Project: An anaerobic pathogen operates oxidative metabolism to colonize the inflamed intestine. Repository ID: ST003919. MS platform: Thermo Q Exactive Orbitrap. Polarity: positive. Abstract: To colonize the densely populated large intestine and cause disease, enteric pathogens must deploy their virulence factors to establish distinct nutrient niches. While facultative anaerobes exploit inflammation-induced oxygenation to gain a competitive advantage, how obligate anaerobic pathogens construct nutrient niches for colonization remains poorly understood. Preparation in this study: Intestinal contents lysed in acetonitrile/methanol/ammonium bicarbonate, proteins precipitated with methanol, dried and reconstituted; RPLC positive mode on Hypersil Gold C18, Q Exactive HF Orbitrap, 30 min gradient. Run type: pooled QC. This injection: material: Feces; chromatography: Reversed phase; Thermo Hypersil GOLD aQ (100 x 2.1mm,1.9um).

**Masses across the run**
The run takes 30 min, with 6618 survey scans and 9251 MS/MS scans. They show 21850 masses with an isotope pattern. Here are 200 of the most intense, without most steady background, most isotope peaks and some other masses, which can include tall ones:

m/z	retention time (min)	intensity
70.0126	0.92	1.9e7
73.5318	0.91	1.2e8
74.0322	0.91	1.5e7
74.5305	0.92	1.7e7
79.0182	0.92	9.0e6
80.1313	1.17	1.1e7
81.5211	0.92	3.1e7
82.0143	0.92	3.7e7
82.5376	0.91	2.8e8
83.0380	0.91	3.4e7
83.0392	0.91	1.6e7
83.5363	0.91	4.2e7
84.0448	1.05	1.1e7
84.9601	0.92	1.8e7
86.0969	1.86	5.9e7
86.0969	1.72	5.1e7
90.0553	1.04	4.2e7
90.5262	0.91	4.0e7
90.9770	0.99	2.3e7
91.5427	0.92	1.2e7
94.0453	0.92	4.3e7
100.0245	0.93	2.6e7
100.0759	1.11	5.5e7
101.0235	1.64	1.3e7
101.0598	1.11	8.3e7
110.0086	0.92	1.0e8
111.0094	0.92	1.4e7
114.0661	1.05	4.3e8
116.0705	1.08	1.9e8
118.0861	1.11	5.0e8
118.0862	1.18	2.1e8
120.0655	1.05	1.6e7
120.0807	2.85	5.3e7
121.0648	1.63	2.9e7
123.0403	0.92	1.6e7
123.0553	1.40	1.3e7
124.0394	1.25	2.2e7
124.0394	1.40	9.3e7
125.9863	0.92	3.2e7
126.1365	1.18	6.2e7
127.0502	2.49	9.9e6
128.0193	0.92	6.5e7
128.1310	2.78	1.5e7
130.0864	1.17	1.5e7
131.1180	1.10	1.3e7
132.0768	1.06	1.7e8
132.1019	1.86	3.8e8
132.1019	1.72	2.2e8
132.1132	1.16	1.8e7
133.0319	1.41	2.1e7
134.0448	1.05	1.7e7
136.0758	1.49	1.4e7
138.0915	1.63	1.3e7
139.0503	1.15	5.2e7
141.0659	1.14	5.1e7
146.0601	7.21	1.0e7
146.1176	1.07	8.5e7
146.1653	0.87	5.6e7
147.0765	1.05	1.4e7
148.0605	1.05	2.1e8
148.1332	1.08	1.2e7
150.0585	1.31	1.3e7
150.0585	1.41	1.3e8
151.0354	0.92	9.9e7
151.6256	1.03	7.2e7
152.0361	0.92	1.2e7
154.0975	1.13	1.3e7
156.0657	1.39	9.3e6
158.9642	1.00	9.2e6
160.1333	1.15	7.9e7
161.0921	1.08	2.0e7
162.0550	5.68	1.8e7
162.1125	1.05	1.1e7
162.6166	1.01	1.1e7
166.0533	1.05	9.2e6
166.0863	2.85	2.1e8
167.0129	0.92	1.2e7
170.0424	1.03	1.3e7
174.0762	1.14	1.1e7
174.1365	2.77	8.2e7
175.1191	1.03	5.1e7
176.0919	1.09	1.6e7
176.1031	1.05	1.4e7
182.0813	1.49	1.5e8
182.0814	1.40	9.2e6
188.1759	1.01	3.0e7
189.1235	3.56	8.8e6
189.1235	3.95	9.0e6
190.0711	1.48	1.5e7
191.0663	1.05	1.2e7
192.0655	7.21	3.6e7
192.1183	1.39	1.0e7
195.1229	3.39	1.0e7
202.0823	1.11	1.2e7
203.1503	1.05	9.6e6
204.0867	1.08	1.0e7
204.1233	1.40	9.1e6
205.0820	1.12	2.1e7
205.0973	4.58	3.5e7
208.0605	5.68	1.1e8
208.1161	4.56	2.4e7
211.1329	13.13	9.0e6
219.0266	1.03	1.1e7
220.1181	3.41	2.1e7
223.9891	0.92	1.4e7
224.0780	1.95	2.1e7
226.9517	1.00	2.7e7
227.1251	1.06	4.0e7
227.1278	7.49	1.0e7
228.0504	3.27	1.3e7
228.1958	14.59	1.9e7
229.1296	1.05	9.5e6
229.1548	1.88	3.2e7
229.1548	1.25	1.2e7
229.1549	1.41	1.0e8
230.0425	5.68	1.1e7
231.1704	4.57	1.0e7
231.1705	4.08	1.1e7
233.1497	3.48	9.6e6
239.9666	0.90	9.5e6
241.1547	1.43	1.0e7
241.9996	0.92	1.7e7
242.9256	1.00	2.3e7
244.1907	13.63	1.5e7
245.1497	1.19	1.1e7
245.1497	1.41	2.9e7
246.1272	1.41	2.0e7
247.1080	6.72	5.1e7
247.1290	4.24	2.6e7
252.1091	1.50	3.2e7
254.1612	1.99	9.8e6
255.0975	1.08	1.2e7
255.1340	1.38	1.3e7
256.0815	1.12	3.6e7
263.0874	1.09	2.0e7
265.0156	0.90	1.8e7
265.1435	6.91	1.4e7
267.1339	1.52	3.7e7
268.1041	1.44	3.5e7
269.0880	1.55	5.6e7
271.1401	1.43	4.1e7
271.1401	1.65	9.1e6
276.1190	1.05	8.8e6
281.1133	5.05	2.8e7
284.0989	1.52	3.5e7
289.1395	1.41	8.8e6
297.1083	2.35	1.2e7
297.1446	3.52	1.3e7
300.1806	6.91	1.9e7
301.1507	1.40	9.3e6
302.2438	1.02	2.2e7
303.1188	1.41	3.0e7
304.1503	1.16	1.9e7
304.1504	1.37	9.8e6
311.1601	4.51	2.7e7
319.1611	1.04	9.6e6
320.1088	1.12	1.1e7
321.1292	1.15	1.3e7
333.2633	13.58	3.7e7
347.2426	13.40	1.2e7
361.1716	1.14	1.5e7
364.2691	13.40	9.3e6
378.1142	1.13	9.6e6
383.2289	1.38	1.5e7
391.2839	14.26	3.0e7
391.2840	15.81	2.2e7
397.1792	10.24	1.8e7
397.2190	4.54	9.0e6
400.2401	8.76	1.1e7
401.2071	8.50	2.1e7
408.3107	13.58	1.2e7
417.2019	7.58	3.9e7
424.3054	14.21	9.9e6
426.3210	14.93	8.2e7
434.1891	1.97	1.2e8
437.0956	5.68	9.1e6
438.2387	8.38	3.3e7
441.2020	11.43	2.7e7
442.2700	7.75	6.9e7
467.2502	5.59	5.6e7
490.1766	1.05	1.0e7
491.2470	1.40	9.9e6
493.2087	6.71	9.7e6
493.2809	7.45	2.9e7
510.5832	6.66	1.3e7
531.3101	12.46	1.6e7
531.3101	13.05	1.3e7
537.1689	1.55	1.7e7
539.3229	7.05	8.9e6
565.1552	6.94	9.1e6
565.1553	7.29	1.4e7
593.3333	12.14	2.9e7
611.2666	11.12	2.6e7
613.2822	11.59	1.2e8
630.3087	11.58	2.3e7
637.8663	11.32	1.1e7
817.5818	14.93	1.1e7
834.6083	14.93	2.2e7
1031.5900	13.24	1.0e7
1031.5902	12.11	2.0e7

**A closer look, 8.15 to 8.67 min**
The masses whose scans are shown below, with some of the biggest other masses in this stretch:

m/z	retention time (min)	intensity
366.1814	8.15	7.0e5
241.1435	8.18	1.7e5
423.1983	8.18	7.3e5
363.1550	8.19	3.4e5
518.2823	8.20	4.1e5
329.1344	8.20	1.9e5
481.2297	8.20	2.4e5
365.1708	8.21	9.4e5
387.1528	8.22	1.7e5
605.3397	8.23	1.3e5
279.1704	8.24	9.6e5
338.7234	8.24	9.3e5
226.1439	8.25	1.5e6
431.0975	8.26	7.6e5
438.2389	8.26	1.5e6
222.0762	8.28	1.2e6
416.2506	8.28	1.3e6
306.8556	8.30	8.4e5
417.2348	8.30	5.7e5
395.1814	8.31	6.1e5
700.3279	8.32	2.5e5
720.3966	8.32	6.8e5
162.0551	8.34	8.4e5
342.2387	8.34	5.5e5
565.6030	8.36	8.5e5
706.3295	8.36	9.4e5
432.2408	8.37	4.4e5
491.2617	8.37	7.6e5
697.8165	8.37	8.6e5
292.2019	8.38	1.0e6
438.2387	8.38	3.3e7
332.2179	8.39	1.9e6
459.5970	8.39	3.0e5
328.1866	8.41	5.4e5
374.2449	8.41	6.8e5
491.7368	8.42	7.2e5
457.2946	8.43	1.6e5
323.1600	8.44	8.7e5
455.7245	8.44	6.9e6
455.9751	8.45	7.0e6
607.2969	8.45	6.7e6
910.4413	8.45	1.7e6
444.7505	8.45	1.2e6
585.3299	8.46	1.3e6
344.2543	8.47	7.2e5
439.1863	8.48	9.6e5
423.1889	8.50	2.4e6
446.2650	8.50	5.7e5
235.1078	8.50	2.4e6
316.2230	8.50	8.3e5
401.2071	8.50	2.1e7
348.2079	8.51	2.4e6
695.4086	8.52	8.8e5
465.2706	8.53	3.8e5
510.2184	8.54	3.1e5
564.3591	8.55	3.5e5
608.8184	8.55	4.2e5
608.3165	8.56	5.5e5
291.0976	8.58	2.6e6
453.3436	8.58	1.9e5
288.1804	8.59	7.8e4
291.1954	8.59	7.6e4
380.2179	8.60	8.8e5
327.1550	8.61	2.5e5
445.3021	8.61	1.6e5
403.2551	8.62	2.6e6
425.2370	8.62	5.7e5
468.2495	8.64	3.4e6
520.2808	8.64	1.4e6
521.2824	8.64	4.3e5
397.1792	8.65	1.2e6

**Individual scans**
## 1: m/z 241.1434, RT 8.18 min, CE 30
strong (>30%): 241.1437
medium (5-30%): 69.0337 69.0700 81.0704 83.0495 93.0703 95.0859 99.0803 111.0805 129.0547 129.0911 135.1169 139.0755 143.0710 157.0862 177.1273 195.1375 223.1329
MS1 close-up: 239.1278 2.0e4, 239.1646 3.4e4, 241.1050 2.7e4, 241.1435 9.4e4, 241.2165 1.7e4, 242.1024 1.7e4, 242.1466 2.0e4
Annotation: C13H21O4+; most likely C13H20O4 as [M+H]+. No structure assigned.
Peaks: 69.0337 C4H5O+; 69.0700 C5H9+; 81.0704 C6H9+; 83.0495 C5H7O+; 93.0703 C7H9+; 95.0859 C7H11+; 99.0803 C6H11O+; 111.0805 C7H11O+; 129.0547 C6H9O3+; 129.0911 C7H13O2+; 135.1169 C10H15+; 139.0755 C8H11O2+; 143.0710 C7H11O3+ (C6H10O lost); 157.0862 C8H13O3+ (C5H8O lost); 177.1273 C12H17O+ (CH2O2 + H2O lost); 195.1375 C12H19O2+ (CH2O2 lost); 223.1329 C13H19O3+ (H2O lost); 241.1437 C13H21O4+ (precursor)

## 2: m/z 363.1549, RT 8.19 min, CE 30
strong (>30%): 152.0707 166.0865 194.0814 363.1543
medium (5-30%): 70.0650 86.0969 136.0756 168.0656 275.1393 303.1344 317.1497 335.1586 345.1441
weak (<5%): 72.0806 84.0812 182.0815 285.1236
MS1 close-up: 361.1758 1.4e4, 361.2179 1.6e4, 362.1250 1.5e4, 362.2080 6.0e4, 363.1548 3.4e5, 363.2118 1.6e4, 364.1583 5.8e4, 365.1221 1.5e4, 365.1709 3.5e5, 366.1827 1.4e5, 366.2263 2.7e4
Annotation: C18H23N2O6+; most likely C18H22N2O6 as [M+H]+. No structure assigned.
Peaks: 70.0650 C4H8N+; 72.0806 C4H10N+; 86.0969 C5H12N+; 136.0756 C8H10NO+; 152.0707 C8H10NO2+; 166.0865 C9H12NO2+; 168.0656 C8H10NO3+; 194.0814 C10H12NO3+; 275.1393 C15H19N2O3+ (C3H4O3 lost); 303.1344 C16H19N2O4+ (C2H4O2 lost); 317.1497 C17H21N2O4+ (CH2O2 lost); 345.1441 C18H21N2O5+ (H2O lost); 363.1543 C18H23N2O6+ (precursor)

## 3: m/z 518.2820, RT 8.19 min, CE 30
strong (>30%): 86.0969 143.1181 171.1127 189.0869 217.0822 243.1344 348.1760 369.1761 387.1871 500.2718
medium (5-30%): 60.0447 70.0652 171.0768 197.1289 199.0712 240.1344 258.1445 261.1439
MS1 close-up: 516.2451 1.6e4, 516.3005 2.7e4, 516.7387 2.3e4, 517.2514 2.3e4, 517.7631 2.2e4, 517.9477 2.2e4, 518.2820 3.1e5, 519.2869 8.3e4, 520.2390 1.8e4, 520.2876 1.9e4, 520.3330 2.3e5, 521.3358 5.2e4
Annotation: C22H40N5O9+; most likely C22H39N5O9 as [M+H]+. No structure assigned. Class: Carboxylic acids and derivatives.
Peaks: 60.0447 C2H6NO+; 70.0652 C4H8N+; 86.0969 C5H12N+; 143.1181 C7H15N2O+; 171.0768 C7H11N2O3+; 171.1127 C8H15N2O2+; 189.0869 C7H13N2O4+; 197.1289 C10H17N2O2+; 199.0712 C8H11N2O4+; 217.0822 C8H13N2O5+; 240.1344 C11H18N3O3+; 243.1344 C11H19N2O4+; 258.1445 C11H20N3O4+; 261.1439 C11H21N2O5+; 348.1760 C14H26N3O7+; 369.1761 C16H25N4O6+; 387.1871 C16H27N4O7+; 500.2718 C22H38N5O8+ (H2O lost)

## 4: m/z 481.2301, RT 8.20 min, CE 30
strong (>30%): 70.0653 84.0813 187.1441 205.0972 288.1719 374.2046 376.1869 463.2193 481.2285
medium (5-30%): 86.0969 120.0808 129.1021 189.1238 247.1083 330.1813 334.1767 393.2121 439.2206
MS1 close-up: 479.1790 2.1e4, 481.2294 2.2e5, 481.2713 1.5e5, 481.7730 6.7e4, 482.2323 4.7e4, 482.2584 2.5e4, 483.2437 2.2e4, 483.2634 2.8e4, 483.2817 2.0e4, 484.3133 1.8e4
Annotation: C22H33N4O8+; most likely C22H32N4O8 as [M+H]+. No structure assigned.
Peaks: 70.0653 C4H8N+; 84.0813 C5H10N+; 86.0969 C5H12N+; 120.0808 C8H10N+; 129.1021 C6H13N2O+; 187.1441 C9H19N2O2+; 189.1238 C8H17N2O3+; 205.0972 C11H13N2O2+; 247.1083 C13H15N2O3+; 288.1719 C18H24O3+•; 330.1813 C18H24N3O3+; 334.1767 C17H24N3O4+; 374.2046 C17H30N2O7+•; 376.1869 C19H26N3O5+; 463.2193 C22H31N4O7+ (H2O lost); 481.2285 C22H33N4O8+ (precursor)

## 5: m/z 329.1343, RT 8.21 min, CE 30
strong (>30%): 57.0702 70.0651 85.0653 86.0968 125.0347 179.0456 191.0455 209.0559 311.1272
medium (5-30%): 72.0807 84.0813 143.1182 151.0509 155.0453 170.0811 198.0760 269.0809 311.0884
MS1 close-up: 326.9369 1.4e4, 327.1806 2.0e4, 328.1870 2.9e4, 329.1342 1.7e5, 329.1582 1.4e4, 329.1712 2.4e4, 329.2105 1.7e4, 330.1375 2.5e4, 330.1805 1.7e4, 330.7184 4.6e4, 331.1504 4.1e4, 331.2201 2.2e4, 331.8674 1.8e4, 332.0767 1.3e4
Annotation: C14H21N2O7+; most likely C14H20N2O7 as [M+H]+. No structure assigned.
Peaks: 57.0702 C4H9+; 70.0651 C4H8N+; 72.0807 C4H10N+; 84.0813 C5H10N+; 85.0653 C5H9O+; 86.0968 C5H12N+; 125.0347 C5H5N2O2+; 143.1182 C7H15N2O+; 151.0509 C7H7N2O2+; 155.0453 C6H7N2O3+; 170.0811 C8H12NO3+; 179.0456 C8H7N2O3+; 198.0760 C9H12NO4+; 209.0559 C9H9N2O4+

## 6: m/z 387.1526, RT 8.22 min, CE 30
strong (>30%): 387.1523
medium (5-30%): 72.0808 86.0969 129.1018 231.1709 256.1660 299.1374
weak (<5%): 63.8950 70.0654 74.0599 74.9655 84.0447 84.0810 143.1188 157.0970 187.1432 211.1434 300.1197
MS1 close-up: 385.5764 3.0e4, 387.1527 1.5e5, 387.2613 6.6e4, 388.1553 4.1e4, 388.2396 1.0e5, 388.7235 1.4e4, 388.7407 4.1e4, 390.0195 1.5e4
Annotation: C18H24N2NaO6+; most likely C18H24N2O6 as [M+Na]+. No structure assigned. Class: Cinnamic acids and derivatives. Another ion of the same compound would help confirm this.
Peaks: 70.0654 C4H8N+; 72.0808 C4H10N+; 74.0599 C3H8NO+; 84.0447 C4H6NO+; 84.0810 C5H10N+; 86.0969 C5H12N+; 129.1018 C6H13N2O+; 143.1188 C7H15N2O+; 157.0970 C7H13N2O2+; 211.1434 C11H19N2O2+; 299.1374 C15H20N2NaO3+ (C3H4O3 lost); 387.1523 C18H24N2NaO6+ (precursor)

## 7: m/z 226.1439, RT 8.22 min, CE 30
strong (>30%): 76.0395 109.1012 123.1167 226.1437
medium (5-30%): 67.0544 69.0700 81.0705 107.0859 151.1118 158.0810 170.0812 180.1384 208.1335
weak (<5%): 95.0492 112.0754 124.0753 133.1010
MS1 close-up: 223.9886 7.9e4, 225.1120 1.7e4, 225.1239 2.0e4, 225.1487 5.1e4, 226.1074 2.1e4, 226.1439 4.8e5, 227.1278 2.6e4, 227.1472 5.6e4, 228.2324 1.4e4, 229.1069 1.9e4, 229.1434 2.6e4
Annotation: The ion is C12H20NO3+. Class: Carboxylic acids and derivatives.
Peaks: 67.0544 C5H7+; 69.0700 C5H9+; 76.0395 C2H6NO2+; 81.0705 C6H9+; 107.0859 C8H11+; 109.1012 C8H13+; 123.1167 C9H15+; 124.0753 C7H10NO+; 133.1010 C10H13+ (C2H7NO3 lost); 151.1118 C10H15O+ (C2H5NO2 lost); 158.0810 C7H12NO3+ (C5H8 lost); 170.0812 C8H12NO3+ (C4H8 lost); 180.1384 C11H18NO+ (CH2O2 lost); 208.1335 C12H18NO2+ (H2O lost); 226.1437 C12H20NO3+ (precursor)

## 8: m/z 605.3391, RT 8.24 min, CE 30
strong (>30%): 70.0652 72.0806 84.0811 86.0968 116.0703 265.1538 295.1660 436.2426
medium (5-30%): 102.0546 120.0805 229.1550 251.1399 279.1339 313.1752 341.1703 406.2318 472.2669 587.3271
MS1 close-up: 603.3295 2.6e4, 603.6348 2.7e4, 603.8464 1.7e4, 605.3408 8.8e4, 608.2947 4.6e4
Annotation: C27H49N4O11+; most likely C27H48N4O11 as [M+H]+. No structure assigned.
Peaks: 70.0652 C4H8N+; 72.0806 C4H10N+; 84.0811 C5H10N+; 86.0968 C5H12N+; 102.0546 C4H8NO2+; 116.0703 C5H10NO2+; 120.0805 C8H10N+; 229.1550 C11H21N2O3+; 251.1399 C13H19N2O3+; 279.1339 C14H19N2O4+; 295.1660 C15H23N2O4+; 313.1752 C15H25N2O5+; 341.1703 C16H25N2O6+; 587.3271 C27H47N4O10+ (H2O lost)

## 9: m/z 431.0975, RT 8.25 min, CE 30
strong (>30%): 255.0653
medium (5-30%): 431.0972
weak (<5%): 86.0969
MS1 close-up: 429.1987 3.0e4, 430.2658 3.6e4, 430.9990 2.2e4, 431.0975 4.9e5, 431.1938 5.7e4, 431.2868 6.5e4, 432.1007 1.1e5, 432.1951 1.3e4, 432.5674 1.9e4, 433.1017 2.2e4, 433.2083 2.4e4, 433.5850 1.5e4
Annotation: C21H19O10+; most likely C21H18O10 as [M+H]+. No structure assigned.
Peaks: 255.0653 C15H11O4+; 431.0972 C21H19O10+ (precursor)

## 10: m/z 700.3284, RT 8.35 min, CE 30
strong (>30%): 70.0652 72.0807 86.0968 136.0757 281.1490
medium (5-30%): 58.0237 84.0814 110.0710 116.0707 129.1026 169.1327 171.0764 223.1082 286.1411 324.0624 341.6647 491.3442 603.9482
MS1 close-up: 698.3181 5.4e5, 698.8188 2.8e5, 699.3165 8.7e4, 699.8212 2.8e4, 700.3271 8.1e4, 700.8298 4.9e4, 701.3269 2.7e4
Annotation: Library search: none. Formula: undetermined. Low-mass fragments fit 171.0764 C7H11N2O3+, 136.0757 C8H10NO+, 129.1026 C6H13N2O+, 116.0707 C5H10NO2+, 110.0710 C5H8N3+, 86.0968 C5H12N+, 72.0807 C4H10N+, 70.0652 C4H8N+. Commonly read as 136.0757 (tyrosine immonium), 86.0968 (leucine or isoleucine immonium), 70.0652 (proline immonium), though other structures fit.

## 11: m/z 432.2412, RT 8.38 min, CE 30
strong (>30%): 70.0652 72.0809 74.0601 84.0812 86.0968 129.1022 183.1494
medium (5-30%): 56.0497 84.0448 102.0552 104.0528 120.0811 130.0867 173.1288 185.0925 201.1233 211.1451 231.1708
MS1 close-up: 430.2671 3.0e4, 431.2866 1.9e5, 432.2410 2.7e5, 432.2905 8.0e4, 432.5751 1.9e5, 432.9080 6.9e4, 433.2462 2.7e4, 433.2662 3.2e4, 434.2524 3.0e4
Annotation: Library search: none. Formula: undetermined. Low-mass fragments fit 173.1288 C8H17N2O2+, 130.0867 C6H12NO2+, 129.1022 C6H13N2O+, 120.0811 C8H10N+, 102.0552 C4H8NO2+, 86.0968 C5H12N+, 84.0812 C5H10N+, 84.0448 C4H6NO+, 74.0601 C3H8NO+, 72.0809 C4H10N+, 70.0652 C4H8N+, 56.0497 C3H6N+. Commonly read as 120.0811 (phenylalanine immonium), 86.0968 (leucine or isoleucine immonium), 84.0812 (lysine or pipecolate immonium), though other structures fit. The spectrum may be mixed.

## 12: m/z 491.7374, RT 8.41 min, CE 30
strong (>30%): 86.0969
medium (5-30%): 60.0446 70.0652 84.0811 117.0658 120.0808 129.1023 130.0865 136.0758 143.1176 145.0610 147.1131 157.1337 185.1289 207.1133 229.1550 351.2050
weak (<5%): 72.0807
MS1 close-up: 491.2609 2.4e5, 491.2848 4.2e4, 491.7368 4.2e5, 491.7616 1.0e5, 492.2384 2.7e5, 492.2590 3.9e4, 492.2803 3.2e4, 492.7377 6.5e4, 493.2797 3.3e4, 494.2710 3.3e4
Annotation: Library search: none. Formula: undetermined. Low-mass fragments fit 157.1337 C8H17N2O+, 147.1131 C6H15N2O2+, 145.0610 C5H9N2O3+, 143.1176 C7H15N2O+, 136.0758 C8H10NO+, 130.0865 C6H12NO2+, 129.1023 C6H13N2O+, 120.0808 C8H10N+, 117.0658 C4H9N2O2+, 86.0969 C5H12N+, 84.0811 C5H10N+, 70.0652 C4H8N+, 60.0446 C2H6NO+. Commonly read as 120.0808 (phenylalanine immonium), 86.0969 (leucine or isoleucine immonium), 70.0652 (proline immonium), though other structures fit. The spectrum may be mixed.

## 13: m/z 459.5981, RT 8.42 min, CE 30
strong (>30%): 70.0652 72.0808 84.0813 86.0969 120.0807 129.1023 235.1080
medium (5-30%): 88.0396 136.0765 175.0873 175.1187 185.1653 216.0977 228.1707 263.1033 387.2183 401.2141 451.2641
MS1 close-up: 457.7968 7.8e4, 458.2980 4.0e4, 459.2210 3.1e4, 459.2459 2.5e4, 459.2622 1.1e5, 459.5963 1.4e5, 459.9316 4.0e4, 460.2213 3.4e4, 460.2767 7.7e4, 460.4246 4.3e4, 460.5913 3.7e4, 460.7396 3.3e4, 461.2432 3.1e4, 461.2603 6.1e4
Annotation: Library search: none. Formula: undetermined. Low-mass fragments fit 129.1023 C6H13N2O+, 120.0807 C8H10N+, 88.0396 C3H6NO2+, 86.0969 C5H12N+, 84.0813 C5H10N+, 72.0808 C4H10N+, 70.0652 C4H8N+. Commonly read as 120.0807 (phenylalanine immonium), 86.0969 (leucine or isoleucine immonium), 84.0813 (lysine or pipecolate immonium), though other structures fit. The spectrum may be mixed.

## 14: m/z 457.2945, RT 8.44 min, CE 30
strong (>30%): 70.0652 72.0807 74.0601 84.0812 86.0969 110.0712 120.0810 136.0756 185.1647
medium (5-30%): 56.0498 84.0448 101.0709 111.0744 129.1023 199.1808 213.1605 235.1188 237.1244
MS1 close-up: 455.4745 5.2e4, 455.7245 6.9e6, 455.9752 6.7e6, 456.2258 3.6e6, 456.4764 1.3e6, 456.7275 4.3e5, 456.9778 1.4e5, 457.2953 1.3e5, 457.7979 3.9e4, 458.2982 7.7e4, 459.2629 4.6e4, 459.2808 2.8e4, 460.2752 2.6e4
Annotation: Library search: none. Formula: undetermined. Low-mass fragments fit 136.0756 C8H10NO+, 129.1023 C6H13N2O+, 120.0810 C8H10N+, 110.0712 C5H8N3+, 101.0709 C4H9N2O+, 86.0969 C5H12N+, 84.0812 C5H10N+, 84.0448 C4H6NO+, 74.0601 C3H8NO+, 72.0807 C4H10N+, 70.0652 C4H8N+, 56.0498 C3H6N+. Commonly read as 136.0756 (tyrosine immonium), 120.0810 (phenylalanine immonium), 110.0712 (histidine immonium), though other structures fit. The spectrum may be mixed.

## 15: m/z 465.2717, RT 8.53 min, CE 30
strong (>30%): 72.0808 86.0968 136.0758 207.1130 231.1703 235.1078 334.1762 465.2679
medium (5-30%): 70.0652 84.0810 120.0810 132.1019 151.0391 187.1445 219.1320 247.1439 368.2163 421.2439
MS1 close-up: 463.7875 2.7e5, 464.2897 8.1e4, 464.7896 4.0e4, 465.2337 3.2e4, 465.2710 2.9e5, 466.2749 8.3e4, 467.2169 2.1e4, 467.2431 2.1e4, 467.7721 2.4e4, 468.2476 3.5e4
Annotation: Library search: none. Formula: undetermined. Low-mass fragments fit 136.0758 C8H10NO+, 132.1019 C6H14NO2+, 120.0810 C8H10N+, 86.0968 C5H12N+, 84.0810 C5H10N+, 72.0808 C4H10N+, 70.0652 C4H8N+. Commonly read as 136.0758 (tyrosine immonium), 120.0810 (phenylalanine immonium), 86.0968 (leucine or isoleucine immonium), though other structures fit.

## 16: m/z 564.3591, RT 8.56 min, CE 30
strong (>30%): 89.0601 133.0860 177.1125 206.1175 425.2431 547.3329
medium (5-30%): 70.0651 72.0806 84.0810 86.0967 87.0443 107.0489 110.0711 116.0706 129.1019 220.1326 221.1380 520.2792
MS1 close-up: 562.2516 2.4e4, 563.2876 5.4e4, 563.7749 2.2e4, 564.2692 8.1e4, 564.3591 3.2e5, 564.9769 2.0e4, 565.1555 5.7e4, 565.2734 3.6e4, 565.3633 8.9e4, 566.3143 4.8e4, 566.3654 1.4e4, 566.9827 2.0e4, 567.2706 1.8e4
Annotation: The ion is C24H54NO13+.
Peaks: 87.0443 C4H7O2+; 89.0601 C4H9O2+; 107.0489 C7H7O+; 133.0860 C6H13O3+; 177.1125 C8H17O4+; 206.1175 C12H16NO2+; 220.1326 C13H18NO2+; 221.1380 C10H21O5+; 547.3329 C24H51O13+ (NH3 lost)

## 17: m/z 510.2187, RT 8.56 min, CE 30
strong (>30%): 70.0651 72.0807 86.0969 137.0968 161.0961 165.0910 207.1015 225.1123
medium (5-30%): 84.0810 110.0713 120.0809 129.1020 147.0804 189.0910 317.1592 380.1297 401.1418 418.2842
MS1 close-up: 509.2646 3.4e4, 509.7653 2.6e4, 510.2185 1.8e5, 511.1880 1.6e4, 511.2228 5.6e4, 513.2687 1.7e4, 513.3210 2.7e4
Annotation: The ion is C21H36NO13+.
Peaks: 137.0968 C9H13O+; 147.0804 C10H11O+; 161.0961 C11H13O+; 165.0910 C10H13O2+; 189.0910 C12H13O2+; 207.1015 C12H15O3+; 225.1123 C12H17O4+; 317.1592 C15H25O7+

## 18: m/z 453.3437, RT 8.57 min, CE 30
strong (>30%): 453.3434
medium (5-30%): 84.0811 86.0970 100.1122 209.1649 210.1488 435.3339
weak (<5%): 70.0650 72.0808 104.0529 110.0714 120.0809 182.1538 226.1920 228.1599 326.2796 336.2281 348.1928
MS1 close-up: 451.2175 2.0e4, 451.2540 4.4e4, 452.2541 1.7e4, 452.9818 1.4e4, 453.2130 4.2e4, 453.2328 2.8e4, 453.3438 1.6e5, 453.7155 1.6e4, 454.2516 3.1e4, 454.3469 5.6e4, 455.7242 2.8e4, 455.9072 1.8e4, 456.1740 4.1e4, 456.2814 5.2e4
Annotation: The ion is C24H45N4O4+. Class: Lactams.
Peaks: 70.0650 C4H8N+; 72.0808 C4H10N+; 84.0811 C5H10N+; 86.0970 C5H12N+; 100.1122 C6H14N+; 110.0714 C5H8N3+; 120.0809 C8H10N+; 182.1538 C11H20NO+; 209.1649 C12H21N2O+; 210.1488 C12H20NO2+; 226.1920 C12H24N3O+; 228.1599 C12H22NO3+; 326.2796 C18H36N3O2+; 336.2281 C18H30N3O3+; 435.3339 C24H43N4O3+ (H2O lost); 453.3434 C24H45N4O4+ (precursor)

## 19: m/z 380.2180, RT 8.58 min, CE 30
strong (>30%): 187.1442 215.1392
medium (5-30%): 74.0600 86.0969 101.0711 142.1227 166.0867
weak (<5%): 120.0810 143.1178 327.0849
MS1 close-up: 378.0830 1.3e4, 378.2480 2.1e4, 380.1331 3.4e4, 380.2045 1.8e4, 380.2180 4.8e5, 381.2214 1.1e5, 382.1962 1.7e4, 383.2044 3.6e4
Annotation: C19H30N3O5+; most likely C19H29N3O5 as [M+H]+. No structure assigned. Class: Polypeptides.
Structure candidates for C19H29N3O5 [M+H]+, most likely first: Thr-Ile-Phe, CCC(C)C(NC(=O)C(N)C(C)O)C(=O)NC(Cc1ccccc1)C(=O)O: 0.44; Thr-Leu-Phe, CC(C)CC(NC(=O)C(N)C(C)O)C(=O)NC(Cc1ccccc1)C(=O)O: 0.07; something else: 0.49
Peaks: 74.0600 C3H8NO+; 86.0969 C5H12N+; 101.0711 C4H9N2O+; 120.0810 C8H10N+; 142.1227 C8H16NO+; 143.1178 C7H15N2O+; 166.0867 C9H12NO2+; 187.1442 C9H19N2O2+; 215.1392 C10H19N2O3+

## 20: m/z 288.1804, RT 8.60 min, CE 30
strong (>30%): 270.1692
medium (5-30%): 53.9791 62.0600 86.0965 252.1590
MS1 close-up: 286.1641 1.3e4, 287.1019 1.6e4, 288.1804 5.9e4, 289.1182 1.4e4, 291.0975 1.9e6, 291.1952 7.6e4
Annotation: The ion is C14H26NO5+.
Peaks: 62.0600 C2H8NO+; 86.0965 C5H12N+; 252.1590 C14H22NO3+ (2 H2O lost); 270.1692 C14H24NO4+ (H2O lost)

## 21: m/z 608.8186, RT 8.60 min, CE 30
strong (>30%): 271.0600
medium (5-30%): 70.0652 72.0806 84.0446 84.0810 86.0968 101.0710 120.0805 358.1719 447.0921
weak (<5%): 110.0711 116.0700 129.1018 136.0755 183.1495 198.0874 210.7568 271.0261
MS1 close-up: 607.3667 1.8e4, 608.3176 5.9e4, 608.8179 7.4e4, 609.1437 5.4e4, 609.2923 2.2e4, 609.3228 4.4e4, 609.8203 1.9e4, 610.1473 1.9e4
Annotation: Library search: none. Formula: undetermined. Low-mass fragments fit 120.0805 C8H10N+, 101.0710 C4H9N2O+, 86.0968 C5H12N+, 84.0810 C5H10N+, 84.0446 C4H6NO+, 72.0806 C4H10N+, 70.0652 C4H8N+. Commonly read as 86.0968 (leucine or isoleucine immonium), 70.0652 (proline immonium), though other structures fit. The spectrum may be mixed.

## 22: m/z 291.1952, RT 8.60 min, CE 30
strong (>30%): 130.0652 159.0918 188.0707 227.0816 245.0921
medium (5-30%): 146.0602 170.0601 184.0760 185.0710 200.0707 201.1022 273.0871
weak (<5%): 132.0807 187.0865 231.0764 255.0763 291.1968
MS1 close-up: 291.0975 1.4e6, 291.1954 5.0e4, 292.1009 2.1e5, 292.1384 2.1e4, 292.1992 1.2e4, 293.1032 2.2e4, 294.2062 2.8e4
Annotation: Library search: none. Formula: undetermined. The spectrum may be mixed.

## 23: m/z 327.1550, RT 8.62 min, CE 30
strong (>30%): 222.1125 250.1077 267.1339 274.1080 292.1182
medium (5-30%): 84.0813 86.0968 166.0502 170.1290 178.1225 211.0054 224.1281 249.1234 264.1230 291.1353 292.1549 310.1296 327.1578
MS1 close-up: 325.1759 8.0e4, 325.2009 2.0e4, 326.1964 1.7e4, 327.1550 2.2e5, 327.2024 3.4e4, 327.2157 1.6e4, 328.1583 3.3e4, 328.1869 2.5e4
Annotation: Tentative composition C15H23N2O6+.
Peaks: 84.0813 C5H10N+; 86.0968 C5H12N+; 166.0502 C8H8NO3+; 178.1225 C11H16NO+; 222.1125 C12H16NO3+; 224.1281 C12H18NO3+; 249.1234 C13H17N2O3+ (C2H6O3 lost); 250.1077 C13H16NO4+ (C2H7NO2 lost); 264.1230 C14H18NO4+ (CH5NO2 lost); 267.1339 C13H19N2O4+ (C2H4O2 lost); 274.1080 C15H16NO4+ (2 H2O + NH3 lost); 292.1182 C15H18NO5+ (H2O + NH3 lost); 310.1296 C15H20NO6+ (NH3 lost); 327.1578 C15H23N2O6+ (precursor)

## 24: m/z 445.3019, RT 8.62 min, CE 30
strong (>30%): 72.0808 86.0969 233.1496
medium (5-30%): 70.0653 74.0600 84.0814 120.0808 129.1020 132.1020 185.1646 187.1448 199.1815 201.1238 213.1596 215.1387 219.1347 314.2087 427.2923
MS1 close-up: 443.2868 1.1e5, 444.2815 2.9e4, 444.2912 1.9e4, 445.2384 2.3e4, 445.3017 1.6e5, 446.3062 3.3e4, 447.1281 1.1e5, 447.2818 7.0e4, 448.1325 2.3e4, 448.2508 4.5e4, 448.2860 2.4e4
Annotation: C21H41N4O6+; most likely C21H40N4O6 as [M+H]+. No structure assigned.
Peaks: 70.0653 C4H8N+; 72.0808 C4H10N+; 74.0600 C3H8NO+; 84.0814 C5H10N+; 86.0969 C5H12N+; 120.0808 C8H10N+; 129.1020 C6H13N2O+; 132.1020 C6H14NO2+; 185.1646 C10H21N2O+; 187.1448 C9H19N2O2+; 199.1815 C11H23N2O+; 201.1238 C9H17N2O3+; 213.1596 C11H21N2O2+; 215.1387 C10H19N2O3+; 219.1347 C9H19N2O4+; 233.1496 C10H21N2O4+; 427.2923 C21H39N4O5+ (H2O lost)

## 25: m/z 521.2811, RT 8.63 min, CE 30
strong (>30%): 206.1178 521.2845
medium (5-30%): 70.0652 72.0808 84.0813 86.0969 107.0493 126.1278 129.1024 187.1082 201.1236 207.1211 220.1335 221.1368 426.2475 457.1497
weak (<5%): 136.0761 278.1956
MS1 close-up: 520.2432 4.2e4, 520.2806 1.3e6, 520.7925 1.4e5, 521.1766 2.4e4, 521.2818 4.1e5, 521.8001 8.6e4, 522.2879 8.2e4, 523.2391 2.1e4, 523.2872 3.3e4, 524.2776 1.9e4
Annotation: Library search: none. Tentative formulas, best first: C22H41N4O10+, score 0.10. Low-mass fragments fit 136.0761 C8H10NO+, 129.1024 C6H13N2O+, 126.1278 C8H16N+, 107.0493 C7H7O+, 86.0969 C5H12N+, 84.0813 C5H10N+, 72.0808 C4H10N+, 70.0652 C4H8N+. Commonly read as 86.0969 (leucine or isoleucine immonium), 84.0813 (lysine or pipecolate immonium), 70.0652 (proline immonium), though other structures fit.

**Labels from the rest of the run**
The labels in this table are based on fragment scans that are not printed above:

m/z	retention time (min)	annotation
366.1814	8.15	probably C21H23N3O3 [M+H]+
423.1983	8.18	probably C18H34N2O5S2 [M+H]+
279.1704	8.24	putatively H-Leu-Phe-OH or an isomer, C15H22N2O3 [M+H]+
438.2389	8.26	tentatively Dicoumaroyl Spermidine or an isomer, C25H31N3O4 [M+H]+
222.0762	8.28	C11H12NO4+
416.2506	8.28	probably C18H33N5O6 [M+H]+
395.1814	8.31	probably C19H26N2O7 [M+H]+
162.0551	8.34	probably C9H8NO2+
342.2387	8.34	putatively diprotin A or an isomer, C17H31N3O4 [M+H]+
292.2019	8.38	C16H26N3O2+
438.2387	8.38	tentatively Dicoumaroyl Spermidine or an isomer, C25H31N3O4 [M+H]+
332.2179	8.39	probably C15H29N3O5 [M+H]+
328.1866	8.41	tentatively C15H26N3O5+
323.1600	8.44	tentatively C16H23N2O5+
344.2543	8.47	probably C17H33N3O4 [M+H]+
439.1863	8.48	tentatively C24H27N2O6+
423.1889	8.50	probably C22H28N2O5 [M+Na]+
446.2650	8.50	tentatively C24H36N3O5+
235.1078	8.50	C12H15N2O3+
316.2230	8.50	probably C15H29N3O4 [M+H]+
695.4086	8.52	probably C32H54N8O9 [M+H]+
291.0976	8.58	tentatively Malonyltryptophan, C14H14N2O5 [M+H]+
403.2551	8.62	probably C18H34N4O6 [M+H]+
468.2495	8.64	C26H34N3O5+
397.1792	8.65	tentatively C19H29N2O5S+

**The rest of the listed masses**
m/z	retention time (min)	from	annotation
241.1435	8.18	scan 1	probably C13H20O4 [M+H]+
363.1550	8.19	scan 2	probably C18H22N2O6 [M+H]+
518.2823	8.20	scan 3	probably C22H39N5O9 [M+H]+
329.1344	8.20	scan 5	probably C14H20N2O7 [M+H]+
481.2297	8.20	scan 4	probably C22H32N4O8 [M+H]+
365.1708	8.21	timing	probably [M+H]+ of the molecule that gives 387.1528 (C18H24N2O6)
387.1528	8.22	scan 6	probably C18H24N2O6 [M+Na]+
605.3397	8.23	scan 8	probably C27H48N4O11 [M+H]+
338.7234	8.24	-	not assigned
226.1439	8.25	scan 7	C12H20NO3+
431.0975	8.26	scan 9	probably C21H18O10 [M+H]+
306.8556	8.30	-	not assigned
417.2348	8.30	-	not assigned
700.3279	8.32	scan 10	not assigned
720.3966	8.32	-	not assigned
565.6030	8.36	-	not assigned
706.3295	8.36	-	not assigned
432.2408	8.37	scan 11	not assigned
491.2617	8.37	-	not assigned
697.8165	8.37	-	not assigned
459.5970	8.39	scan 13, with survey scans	probably an isotope peak of 459.2628
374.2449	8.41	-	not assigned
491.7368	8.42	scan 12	not assigned
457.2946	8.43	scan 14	not assigned
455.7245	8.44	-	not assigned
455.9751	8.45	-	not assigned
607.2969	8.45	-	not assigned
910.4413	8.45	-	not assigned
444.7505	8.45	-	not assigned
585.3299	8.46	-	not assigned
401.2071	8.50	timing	probably [M+H]+ of the molecule that gives 423.1889 (C22H28N2O5)
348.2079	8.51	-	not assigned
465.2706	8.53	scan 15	not assigned
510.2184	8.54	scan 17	C21H36NO13+
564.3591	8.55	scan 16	C24H54NO13+
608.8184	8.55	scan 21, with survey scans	probably an isotope peak of 608.3165
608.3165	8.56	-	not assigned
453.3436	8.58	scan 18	C24H45N4O4+
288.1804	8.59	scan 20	C14H26NO5+
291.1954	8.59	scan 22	not assigned
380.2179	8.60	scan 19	probably C19H29N3O5 [M+H]+
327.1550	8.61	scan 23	tentatively C15H23N2O6+
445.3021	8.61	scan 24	probably C21H40N4O6 [M+H]+
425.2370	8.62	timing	probably [M+Na]+ of the molecule that gives 403.2551 (C18H34N4O6)
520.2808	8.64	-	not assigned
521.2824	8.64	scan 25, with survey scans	probably an isotope peak of 520.2808

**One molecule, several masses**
- At 8.22 min, 2 masses probably come from one molecule, C18H24N2O6: 387.1528 [M+Na]+ and 365.1708 [M+H]+.
- At 8.50 min, 2 masses probably come from one molecule, C22H28N2O5: 423.1889 [M+Na]+ and 401.2071 [M+H]+.
- At 8.62 min, 2 masses probably come from one molecule, C18H34N4O6: 403.2551 [M+H]+ and 425.2370 [M+Na]+.